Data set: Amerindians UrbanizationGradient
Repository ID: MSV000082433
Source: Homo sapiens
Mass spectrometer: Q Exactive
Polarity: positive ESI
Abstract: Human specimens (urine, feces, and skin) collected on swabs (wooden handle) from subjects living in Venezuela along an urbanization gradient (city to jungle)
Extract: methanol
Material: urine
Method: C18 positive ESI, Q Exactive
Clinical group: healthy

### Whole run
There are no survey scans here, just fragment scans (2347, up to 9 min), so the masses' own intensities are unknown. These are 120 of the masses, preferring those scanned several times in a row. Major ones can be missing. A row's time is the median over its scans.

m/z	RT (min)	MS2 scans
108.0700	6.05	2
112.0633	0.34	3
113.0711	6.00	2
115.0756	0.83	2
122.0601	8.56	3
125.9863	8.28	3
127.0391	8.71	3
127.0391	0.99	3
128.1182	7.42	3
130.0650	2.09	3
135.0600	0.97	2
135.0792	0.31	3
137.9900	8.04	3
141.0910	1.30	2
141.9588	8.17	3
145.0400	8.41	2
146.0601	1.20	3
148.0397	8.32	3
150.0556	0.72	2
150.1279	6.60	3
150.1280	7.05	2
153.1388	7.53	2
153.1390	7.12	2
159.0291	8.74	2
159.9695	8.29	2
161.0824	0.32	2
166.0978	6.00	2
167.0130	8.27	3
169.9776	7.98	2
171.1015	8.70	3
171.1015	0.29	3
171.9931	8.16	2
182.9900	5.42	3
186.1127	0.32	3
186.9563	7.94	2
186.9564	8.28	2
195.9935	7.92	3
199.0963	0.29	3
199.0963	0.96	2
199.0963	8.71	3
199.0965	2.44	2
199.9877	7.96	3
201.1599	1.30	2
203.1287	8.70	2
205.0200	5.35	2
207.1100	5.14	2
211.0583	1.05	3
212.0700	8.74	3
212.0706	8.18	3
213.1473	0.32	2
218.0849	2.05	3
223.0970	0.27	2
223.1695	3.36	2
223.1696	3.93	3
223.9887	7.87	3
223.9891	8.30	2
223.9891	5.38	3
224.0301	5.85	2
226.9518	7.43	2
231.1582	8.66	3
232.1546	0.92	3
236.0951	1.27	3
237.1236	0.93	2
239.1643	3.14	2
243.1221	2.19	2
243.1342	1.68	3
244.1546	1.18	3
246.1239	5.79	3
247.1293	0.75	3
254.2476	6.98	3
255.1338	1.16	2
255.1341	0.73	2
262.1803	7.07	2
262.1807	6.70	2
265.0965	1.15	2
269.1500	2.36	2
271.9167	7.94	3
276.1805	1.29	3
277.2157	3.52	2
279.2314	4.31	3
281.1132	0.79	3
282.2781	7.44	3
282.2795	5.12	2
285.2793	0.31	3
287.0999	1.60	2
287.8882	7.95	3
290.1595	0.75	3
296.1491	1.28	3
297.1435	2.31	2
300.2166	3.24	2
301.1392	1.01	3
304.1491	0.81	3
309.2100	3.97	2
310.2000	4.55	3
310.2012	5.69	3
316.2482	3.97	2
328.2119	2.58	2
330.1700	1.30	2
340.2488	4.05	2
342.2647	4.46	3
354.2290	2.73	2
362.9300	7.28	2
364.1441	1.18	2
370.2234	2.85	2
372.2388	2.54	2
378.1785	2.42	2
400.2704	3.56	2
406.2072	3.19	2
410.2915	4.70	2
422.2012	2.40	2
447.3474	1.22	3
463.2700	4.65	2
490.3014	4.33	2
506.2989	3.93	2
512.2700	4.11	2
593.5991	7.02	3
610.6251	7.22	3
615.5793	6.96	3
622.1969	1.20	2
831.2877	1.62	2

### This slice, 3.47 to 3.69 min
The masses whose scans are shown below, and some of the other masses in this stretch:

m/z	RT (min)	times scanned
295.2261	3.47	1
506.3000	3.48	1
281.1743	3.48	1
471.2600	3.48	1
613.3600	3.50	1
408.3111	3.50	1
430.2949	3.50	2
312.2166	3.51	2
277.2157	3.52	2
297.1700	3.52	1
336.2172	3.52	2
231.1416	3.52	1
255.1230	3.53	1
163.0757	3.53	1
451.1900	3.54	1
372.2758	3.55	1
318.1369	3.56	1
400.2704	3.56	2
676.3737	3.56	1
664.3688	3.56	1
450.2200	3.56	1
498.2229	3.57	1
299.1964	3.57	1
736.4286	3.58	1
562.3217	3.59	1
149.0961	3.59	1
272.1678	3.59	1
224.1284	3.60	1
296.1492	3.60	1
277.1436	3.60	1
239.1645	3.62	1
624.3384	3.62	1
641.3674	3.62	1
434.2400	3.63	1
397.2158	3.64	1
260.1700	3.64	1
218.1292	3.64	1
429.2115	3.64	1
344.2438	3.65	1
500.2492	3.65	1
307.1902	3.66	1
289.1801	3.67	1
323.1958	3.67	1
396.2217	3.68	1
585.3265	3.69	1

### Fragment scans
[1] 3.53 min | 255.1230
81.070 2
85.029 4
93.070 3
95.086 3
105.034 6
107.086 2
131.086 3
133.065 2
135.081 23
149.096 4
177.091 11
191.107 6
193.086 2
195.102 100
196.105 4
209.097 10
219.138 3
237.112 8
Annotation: [M+H]+ of C13H18O5; a weak lead is 3,4-dimethyl-5-carboxyethyl-2-furanbutanoic acid, Cc1c(CCCC(=O)O)oc(CCC(=O)O)c1C or something close to it. Estimated probability 0.51.
Possible structures for C13H18O5 [M+H]+ (probability): 3,4-dimethyl-5-carboxyethyl-2-furanbutanoic acid, Cc1c(CCCC(=O)O)oc(CCC(=O)O)c1C 0.33; 4-methyl-5-carboxyethyl-2-furanpentanoic acid, Cc1cc(CCCCC(=O)O)oc1CCC(=O)O 0.19; something else 0.48
Peak assignments: 85.029 C4H5O2+; 105.034 C7H5O+; 135.081 C9H11O+; 177.091 C11H13O2+ loss of C2H6O3; 191.107 C12H15O2+ loss of CH2O2 + H2O; 195.102 C11H15O3+ loss of C2H4O2; 237.112 C13H17O4+ loss of H2O

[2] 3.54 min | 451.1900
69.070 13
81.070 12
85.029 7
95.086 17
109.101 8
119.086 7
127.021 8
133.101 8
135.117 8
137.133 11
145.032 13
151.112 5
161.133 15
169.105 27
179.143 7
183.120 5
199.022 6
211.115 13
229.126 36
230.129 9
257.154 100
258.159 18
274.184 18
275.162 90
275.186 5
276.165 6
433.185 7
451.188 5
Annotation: Fragments with one fitting formula: 161.133 C12H17+, 151.112 C10H15O+, 137.133 C10H17+, 135.117 C10H15+, 133.101 C10H13+, 119.086 C9H11+, 109.101 C8H13+, 95.086 C7H11+, 85.029 C4H5O2+, 81.070 C6H9+, 69.070 C5H9+. Ranked ion formulas (unconfirmed): C22H31N2O6S+, score 0.28. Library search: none.

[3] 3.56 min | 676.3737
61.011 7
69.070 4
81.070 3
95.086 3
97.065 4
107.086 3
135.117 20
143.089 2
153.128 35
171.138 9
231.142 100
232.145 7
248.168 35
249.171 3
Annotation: Ranked ion formulas (unconfirmed): C33H58NO11S+, score 0.51. Under C33H58NO11S+: fragments: 248.168 C12H26NO2S+, 231.142 C12H23O2S+, 171.138 C10H19O2+, 153.128 C10H17O+, 135.117 C10H15+, 97.065 C6H9O+, 61.011 C2H5S+. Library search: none.

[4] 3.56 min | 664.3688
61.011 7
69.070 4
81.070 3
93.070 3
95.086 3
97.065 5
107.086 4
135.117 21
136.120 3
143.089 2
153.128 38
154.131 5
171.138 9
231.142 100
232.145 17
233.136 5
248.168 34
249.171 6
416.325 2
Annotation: Ion formula probably C33H55NNaO11+. This ion alone may not settle the call. Some main peaks are unassigned, so the spectrum may be mixed.

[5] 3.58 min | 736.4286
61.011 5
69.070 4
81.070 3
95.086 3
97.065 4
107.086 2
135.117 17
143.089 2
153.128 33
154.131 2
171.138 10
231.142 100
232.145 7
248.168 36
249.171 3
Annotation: Fragments with one fitting formula: 135.117 C10H15+. Ranked ion formulas (unconfirmed): C36H66NO12S+, score 0.18. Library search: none.

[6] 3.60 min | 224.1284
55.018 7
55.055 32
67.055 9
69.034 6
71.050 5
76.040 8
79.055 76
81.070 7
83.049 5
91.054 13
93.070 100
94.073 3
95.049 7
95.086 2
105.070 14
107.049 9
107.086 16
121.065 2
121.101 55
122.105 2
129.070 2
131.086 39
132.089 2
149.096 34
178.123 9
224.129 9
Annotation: The ion is C12H18NO3+. Estimated probability 1.00. Likely class: Carboxylic acids and derivatives.
Peak assignments: 55.018 C3H3O+; 55.055 C4H7+; 67.055 C5H7+; 69.034 C4H5O+; 71.050 C4H7O+; 76.040 C2H6NO2+; 79.055 C6H7+; 81.070 C6H9+; 83.049 C5H7O+; 91.054 C7H7+; 93.070 C7H9+; 95.049 C6H7O+; 105.070 C8H9+; 107.049 C7H7O+; 107.086 C8H11+; 121.101 C9H13+; 131.086 C10H11+ loss of C2H7NO3; 149.096 C10H13O+ loss of C2H5NO2; 178.123 C11H16NO+ loss of CH2O2; 224.129 C12H18NO3+ precursor

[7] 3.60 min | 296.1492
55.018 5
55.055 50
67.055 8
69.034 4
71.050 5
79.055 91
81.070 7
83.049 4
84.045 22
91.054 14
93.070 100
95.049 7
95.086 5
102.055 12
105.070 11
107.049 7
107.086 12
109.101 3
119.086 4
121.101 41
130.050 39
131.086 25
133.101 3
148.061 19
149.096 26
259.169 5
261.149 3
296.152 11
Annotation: C15H22NO5+; most likely C15H21NO5 as [M+H]+. No structure assigned. Estimated probability 0.91. Likely class: Carboxylic acids and derivatives.
Peak assignments: 55.018 C3H3O+; 55.055 C4H7+; 67.055 C5H7+; 71.050 C4H7O+; 79.055 C6H7+; 81.070 C6H9+; 83.049 C5H7O+; 84.045 C4H6NO+; 91.054 C7H7+; 93.070 C7H9+; 95.049 C6H7O+; 95.086 C7H11+; 102.055 C4H8NO2+; 105.070 C8H9+; 107.049 C7H7O+; 107.086 C8H11+; 119.086 C9H11+; 121.101 C9H13+; 130.050 C5H8NO3+; 131.086 C10H11+; 148.061 C5H10NO4+; 149.096 C10H13O+; 296.152 C15H22NO5+ precursor

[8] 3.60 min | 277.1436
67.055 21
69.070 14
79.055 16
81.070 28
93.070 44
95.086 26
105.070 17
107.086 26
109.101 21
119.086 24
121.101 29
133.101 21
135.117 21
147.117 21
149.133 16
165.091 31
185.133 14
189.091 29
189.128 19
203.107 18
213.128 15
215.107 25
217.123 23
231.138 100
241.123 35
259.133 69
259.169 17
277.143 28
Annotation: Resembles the [M+H]+ spectrum of 7alpha-Hydroxydehydrocostus lactone (C=C1CCC2(O)C(=C)C(=O)OC2C2C(=C)CCC12, m/z 247.1329); the precursor differs by +CH2O. 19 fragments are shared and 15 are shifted. Formula C16H20O4, [M+H]+. Treat the relationship as a lead only.
Peak assignments: 67.055 C5H7+; 69.070 C5H9+; 79.055 C6H7+; 81.070 C6H9+; 93.070 C7H9+; 95.086 C7H11+; 105.070 C8H9+; 107.086 C8H11+; 109.101 C8H13+; 119.086 C9H11+; 121.101 C9H13+; 133.101 C10H13+; 135.117 C10H15+; 147.117 C11H15+; 149.133 C11H17+; 165.091 C10H13O2+; 189.091 C12H13O2+ loss of C4H8O2; 189.128 C13H17O+ loss of C3H4O3; 203.107 C13H15O2+ loss of C3H6O2; 213.128 C15H17O+ loss of CH2O2 + H2O; 217.123 C14H17O2+ loss of C2H4O2; 231.138 C15H19O2+ loss of CH2O2; 241.123 C16H17O2+ loss of 2 H2O; 259.133 C16H19O3+ loss of H2O; 277.143 C16H21O4+ precursor

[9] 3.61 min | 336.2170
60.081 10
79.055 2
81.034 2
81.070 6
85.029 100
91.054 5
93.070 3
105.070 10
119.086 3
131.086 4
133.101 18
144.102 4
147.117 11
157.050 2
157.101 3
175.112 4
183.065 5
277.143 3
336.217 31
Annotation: The ion is C19H30NO4+. Estimated probability 1.00. Likely class: Fatty Acyls.
Peak assignments: 60.081 C3H10N+; 81.070 C6H9+; 85.029 C4H5O2+; 91.054 C7H7+; 105.070 C8H9+; 131.086 C10H11+; 133.101 C10H13+; 144.102 C7H14NO2+; 147.117 C11H15+; 175.112 C12H15O+; 183.065 C9H11O4+; 336.217 C19H30NO4+ precursor

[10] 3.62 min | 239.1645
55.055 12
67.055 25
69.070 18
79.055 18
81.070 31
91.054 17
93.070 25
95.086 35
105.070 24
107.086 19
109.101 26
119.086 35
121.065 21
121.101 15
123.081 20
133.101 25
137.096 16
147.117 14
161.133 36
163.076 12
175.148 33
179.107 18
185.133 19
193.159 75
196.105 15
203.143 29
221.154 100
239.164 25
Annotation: The ion is C14H23O3+. Estimated probability 1.00.
Peak assignments: 55.055 C4H7+; 67.055 C5H7+; 69.070 C5H9+; 79.055 C6H7+; 81.070 C6H9+; 91.054 C7H7+; 93.070 C7H9+; 95.086 C7H11+; 105.070 C8H9+; 107.086 C8H11+; 109.101 C8H13+; 119.086 C9H11+; 121.065 C8H9O+; 121.101 C9H13+; 123.081 C8H11O+; 133.101 C10H13+; 137.096 C9H13O+; 147.117 C11H15+ loss of C3H8O3; 161.133 C12H17+ loss of C2H6O3; 175.148 C13H19+ loss of CH2O2 + H2O; 179.107 C11H15O2+ loss of C3H8O; 185.133 C14H17+ loss of 3 H2O; 193.159 C13H21O+ loss of CH2O2; 203.143 C14H19O+ loss of 2 H2O; 221.154 C14H21O2+ loss of H2O; 239.164 C14H23O3+ precursor

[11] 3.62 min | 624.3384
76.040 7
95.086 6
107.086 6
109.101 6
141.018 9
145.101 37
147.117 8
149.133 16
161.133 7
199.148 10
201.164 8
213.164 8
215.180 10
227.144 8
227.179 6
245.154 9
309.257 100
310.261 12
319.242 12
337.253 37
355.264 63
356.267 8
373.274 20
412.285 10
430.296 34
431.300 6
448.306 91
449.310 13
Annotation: C32H50NO11+; most likely C32H49NO11 as [M+H]+. No structure assigned. Estimated probability 0.94. Likely class: Steroids and steroid derivatives.
Peak assignments: 76.040 C2H6NO2+; 95.086 C7H11+; 107.086 C8H11+; 109.101 C8H13+; 141.018 C6H5O4+; 145.101 C11H13+; 147.117 C11H15+; 149.133 C11H17+; 161.133 C12H17+; 199.148 C15H19+; 201.164 C15H21+; 213.164 C16H21+; 215.180 C16H23+; 227.144 C16H19O+; 227.179 C17H23+; 245.154 C16H21O2+; 309.257 C23H33+; 319.242 C24H31+; 337.253 C24H33O+; 355.264 C24H35O2+; 373.274 C24H37O3+; 412.285 C26H38NO3+; 430.296 C26H40NO4+; 448.306 C26H42NO5+

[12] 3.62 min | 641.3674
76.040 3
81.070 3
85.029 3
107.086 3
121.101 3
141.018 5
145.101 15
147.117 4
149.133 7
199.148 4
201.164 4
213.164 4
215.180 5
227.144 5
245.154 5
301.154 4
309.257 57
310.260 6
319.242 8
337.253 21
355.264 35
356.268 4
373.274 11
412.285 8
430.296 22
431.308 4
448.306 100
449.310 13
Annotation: Comes out with scan 11, and together they fit one molecule, C32H49NO11, as [M+H]+ there and [M+NH4]+ here. That would make the ion C32H53N2O11+.
Possible structures for C32H49NO11 [M+NH4]+ (probability): CC(CCC(=O)NCC(=O)O)C1CCC2C3CCC4CC(OC(=O)C(O)C(O)C(O)C(O)C=O)CCC4(C)C3CC(=O)C12C (in silico) 0.08; CC(CCC(=O)NCC(=O)O)C1CCC2C3CCC4CC(OC5OC(C(=O)O)C(O)C(O)C5O)CCC4(C)C3CC(=O)C12C (in silico) 0.06; something else 0.86
Peak assignments: 141.018 C6H5O4+; 145.101 C11H13+; 149.133 C11H17+; 199.148 C15H19+; 215.180 C16H23+; 227.144 C16H19O+; 245.154 C16H21O2+; 301.154 C17H21N2O3+; 309.257 C23H33+; 319.242 C24H31+; 337.253 C24H33O+; 355.264 C24H35O2+; 373.274 C24H37O3+; 412.285 C26H38NO3+; 430.296 C26H40NO4+; 448.306 C26H42NO5+

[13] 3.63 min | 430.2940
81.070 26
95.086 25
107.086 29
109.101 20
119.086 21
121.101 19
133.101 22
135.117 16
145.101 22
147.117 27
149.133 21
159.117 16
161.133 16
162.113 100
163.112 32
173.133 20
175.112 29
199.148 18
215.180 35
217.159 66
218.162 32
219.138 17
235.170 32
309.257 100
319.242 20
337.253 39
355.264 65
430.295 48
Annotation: The ion is C26H40NO4+. Estimated probability 0.99. Likely class: Steroids and steroid derivatives.
Peak assignments: 81.070 C6H9+; 95.086 C7H11+; 107.086 C8H11+; 109.101 C8H13+; 119.086 C9H11+; 121.101 C9H13+; 133.101 C10H13+; 135.117 C10H15+; 145.101 C11H13+; 147.117 C11H15+; 149.133 C11H17+; 159.117 C12H15+; 161.133 C12H17+; 162.113 C7H16NO3+; 163.112 C11H15O+; 173.133 C13H17+; 175.112 C12H15O+; 199.148 C15H19+; 215.180 C16H23+; 217.159 C15H21O+; 219.138 C14H19O2+; 235.170 C15H23O2+; 309.257 C23H33+; 319.242 C24H31+; 337.253 C24H33O+ loss of C2H7NO3; 355.264 C24H35O2+ loss of C2H5NO2; 430.295 C26H40NO4+ precursor

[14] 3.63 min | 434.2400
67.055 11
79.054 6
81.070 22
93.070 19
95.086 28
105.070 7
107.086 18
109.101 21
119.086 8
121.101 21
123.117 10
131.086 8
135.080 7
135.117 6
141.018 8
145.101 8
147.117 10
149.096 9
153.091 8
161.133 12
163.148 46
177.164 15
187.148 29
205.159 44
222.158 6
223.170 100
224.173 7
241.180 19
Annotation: C20H36NO9+; most likely C20H32O9 as [M+NH4]+. No structure assigned. Estimated probability 0.99.
Peak assignments: 67.055 C5H7+; 79.054 C6H7+; 81.070 C6H9+; 93.070 C7H9+; 95.086 C7H11+; 105.070 C8H9+; 107.086 C8H11+; 109.101 C8H13+; 119.086 C9H11+; 121.101 C9H13+; 123.117 C9H15+; 131.086 C10H11+; 135.080 C9H11O+; 135.117 C10H15+; 141.018 C6H5O4+; 145.101 C11H13+; 147.117 C11H15+; 149.096 C10H13O+; 153.091 C9H13O2+; 161.133 C12H17+; 163.148 C12H19+; 177.164 C13H21+; 187.148 C14H19+; 205.159 C14H21O+; 223.170 C14H23O2+; 241.180 C14H25O3+

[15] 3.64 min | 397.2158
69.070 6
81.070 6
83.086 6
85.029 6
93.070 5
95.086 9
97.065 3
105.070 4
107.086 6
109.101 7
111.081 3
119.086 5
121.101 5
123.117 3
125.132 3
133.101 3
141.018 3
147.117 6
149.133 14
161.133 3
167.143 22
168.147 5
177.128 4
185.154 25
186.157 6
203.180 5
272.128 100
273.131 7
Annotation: Fragments with one fitting formula: 149.133 C11H17+, 147.117 C11H15+, 109.101 C8H13+, 107.086 C8H11+, 95.086 C7H11+, 85.029 C4H5O2+, 83.086 C6H11+, 81.070 C6H9+, 69.070 C5H9+. No formula scored well. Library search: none.

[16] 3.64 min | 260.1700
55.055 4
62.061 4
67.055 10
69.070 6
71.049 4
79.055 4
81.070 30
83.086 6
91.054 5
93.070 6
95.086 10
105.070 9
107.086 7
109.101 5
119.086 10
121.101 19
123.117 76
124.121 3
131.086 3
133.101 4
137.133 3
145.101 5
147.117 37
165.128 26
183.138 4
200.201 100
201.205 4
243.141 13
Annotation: Fragments with one fitting formula: 123.117 C9H15+, 109.101 C8H13+, 95.086 C7H11+, 83.086 C6H11+, 81.070 C6H9+, 69.070 C5H9+, 67.055 C5H7+. No formula scored well. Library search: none.

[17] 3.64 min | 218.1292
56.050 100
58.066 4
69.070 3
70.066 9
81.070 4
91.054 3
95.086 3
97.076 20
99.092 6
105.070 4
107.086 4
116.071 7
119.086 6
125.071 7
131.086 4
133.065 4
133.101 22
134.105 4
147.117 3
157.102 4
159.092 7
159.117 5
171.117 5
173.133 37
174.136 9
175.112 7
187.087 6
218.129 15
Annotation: Likely Noramidopyrine, CNc1c(C)n(C)n(-c2ccccc2)c1=O (C12H15N3O, [M+H]+). Estimated probability 0.73. Likely class: Azoles.
Possible structures for C12H15N3O [M+H]+ (probability): Noramidopyrine, CNc1c(C)n(C)n(-c2ccccc2)c1=O 0.73; something else 0.27
Peak assignments: 56.050 C3H6N+; 58.066 C3H8N+; 70.066 C4H8N+; 81.070 C6H9+; 97.076 C5H9N2+; 99.092 C5H11N2+; 105.070 C8H9+; 119.086 C9H11+ loss of C3H5N3O; 125.071 C6H9N2O+ loss of C6H7N; 133.065 C9H9O+ loss of C3H7N3; 133.101 C10H13+ loss of C2H3N3O; 159.092 C10H11N2+ loss of C2H5NO; 187.087 C11H11N2O+ loss of CH5N; 218.129 C12H16N3O+ precursor

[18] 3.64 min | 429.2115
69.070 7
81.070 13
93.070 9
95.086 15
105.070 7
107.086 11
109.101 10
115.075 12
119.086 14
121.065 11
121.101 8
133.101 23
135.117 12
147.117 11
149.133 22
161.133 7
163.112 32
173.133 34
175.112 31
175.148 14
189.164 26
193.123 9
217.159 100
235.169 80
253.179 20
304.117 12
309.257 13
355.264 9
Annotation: C21H33O9+; most likely C21H32O9 as [M+H]+. No structure assigned. Estimated probability 0.97.
Peak assignments: 69.070 C5H9+; 81.070 C6H9+; 93.070 C7H9+; 95.086 C7H11+; 105.070 C8H9+; 107.086 C8H11+; 109.101 C8H13+; 115.075 C6H11O2+; 119.086 C9H11+; 121.065 C8H9O+; 121.101 C9H13+; 133.101 C10H13+; 135.117 C10H15+; 147.117 C11H15+; 149.133 C11H17+; 161.133 C12H17+; 163.112 C11H15O+; 173.133 C13H17+; 175.112 C12H15O+; 175.148 C13H19+; 189.164 C14H21+; 193.123 C12H17O2+; 217.159 C15H21O+; 235.169 C15H23O2+; 253.179 C15H25O3+; 304.117 C13H20O8+•

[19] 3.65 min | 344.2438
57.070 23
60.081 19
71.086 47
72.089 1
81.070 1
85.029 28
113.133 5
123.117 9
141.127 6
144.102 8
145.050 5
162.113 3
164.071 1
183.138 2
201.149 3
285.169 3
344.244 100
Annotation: acylcarnitine; CAR 11:1;O; C18H33NO5; [M+H]+.
Peak assignments: 57.070 C4H9+; 60.081 C3H10N+; 71.086 C5H11+; 85.029 C4H5O2+; 113.133 C8H17+; 123.117 C9H15+; 141.127 C9H17O+; 144.102 C7H14NO2+; 145.050 C6H9O4+; 162.113 C7H16NO3+; 183.138 C11H19O2+; 201.149 C11H21O3+; 285.169 C15H25O5+ loss of C3H9N; 344.244 C18H34NO5+ precursor

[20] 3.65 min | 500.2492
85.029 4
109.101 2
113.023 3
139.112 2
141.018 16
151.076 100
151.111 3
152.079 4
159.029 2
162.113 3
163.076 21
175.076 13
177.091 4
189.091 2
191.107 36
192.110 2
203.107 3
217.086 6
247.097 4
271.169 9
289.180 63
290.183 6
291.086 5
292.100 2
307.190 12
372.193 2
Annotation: C24H38NO10+; most likely C24H34O10 as [M+NH4]+. No structure assigned. Estimated probability 0.99.
Peak assignments: 141.018 C6H5O4+; 151.076 C9H11O2+; 163.076 C10H11O2+; 175.076 C11H11O2+; 191.107 C12H15O2+; 217.086 C13H13O3+; 271.169 C18H23O2+; 289.180 C18H25O3+; 307.190 C18H27O4+

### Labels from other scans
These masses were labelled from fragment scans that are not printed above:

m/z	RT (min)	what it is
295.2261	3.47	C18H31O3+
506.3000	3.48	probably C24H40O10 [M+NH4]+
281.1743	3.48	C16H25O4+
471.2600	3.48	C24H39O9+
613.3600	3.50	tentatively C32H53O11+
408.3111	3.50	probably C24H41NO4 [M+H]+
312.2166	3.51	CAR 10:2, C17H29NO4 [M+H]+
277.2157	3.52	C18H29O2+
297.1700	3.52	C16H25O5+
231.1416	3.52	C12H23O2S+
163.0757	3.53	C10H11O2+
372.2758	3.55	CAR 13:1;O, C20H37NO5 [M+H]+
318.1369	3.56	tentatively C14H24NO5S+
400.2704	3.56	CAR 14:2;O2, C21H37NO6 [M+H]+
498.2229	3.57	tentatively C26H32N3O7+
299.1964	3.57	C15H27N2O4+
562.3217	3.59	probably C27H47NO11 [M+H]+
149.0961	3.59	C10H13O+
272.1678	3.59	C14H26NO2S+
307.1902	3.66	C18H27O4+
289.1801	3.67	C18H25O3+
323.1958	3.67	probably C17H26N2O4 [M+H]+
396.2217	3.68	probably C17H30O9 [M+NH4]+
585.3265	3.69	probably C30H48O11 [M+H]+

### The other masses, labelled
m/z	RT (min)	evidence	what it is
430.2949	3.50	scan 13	C26H40NO4+
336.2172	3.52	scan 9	C19H30NO4+
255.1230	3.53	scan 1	tentatively 3,4-dimethyl-5-carboxyethyl-2-furanbutanoic acid or an isomer, C13H18O5 [M+H]+
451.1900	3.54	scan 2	unlabelled
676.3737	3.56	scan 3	unlabelled
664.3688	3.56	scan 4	tentatively C33H55NNaO11+ (the spectrum may be mixed)
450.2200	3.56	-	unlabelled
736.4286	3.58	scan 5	unlabelled
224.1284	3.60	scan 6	C12H18NO3+
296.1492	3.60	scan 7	probably C15H21NO5 [M+H]+
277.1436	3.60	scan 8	probably C16H20O4 [M+H]+
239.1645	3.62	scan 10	C14H23O3+
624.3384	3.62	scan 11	probably C32H49NO11 [M+H]+
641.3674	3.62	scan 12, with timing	probably [M+NH4]+ of the molecule that gives 624.3384 (C32H49NO11)
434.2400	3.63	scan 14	probably C20H32O9 [M+NH4]+
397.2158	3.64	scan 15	unlabelled
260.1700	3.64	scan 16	unlabelled
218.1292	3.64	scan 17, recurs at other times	likely Noramidopyrine, C12H15N3O [M+H]+ (perhaps background, or a peak's tail)
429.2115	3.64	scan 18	probably C21H32O9 [M+H]+
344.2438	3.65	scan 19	CAR 11:1;O, C18H33NO5 [M+H]+
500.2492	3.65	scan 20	probably C24H34O10 [M+NH4]+

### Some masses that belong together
- At 3.62 min, 2 masses probably come from one molecule, C32H49NO11: 624.3384 [M+H]+ and 641.3674 [M+NH4]+.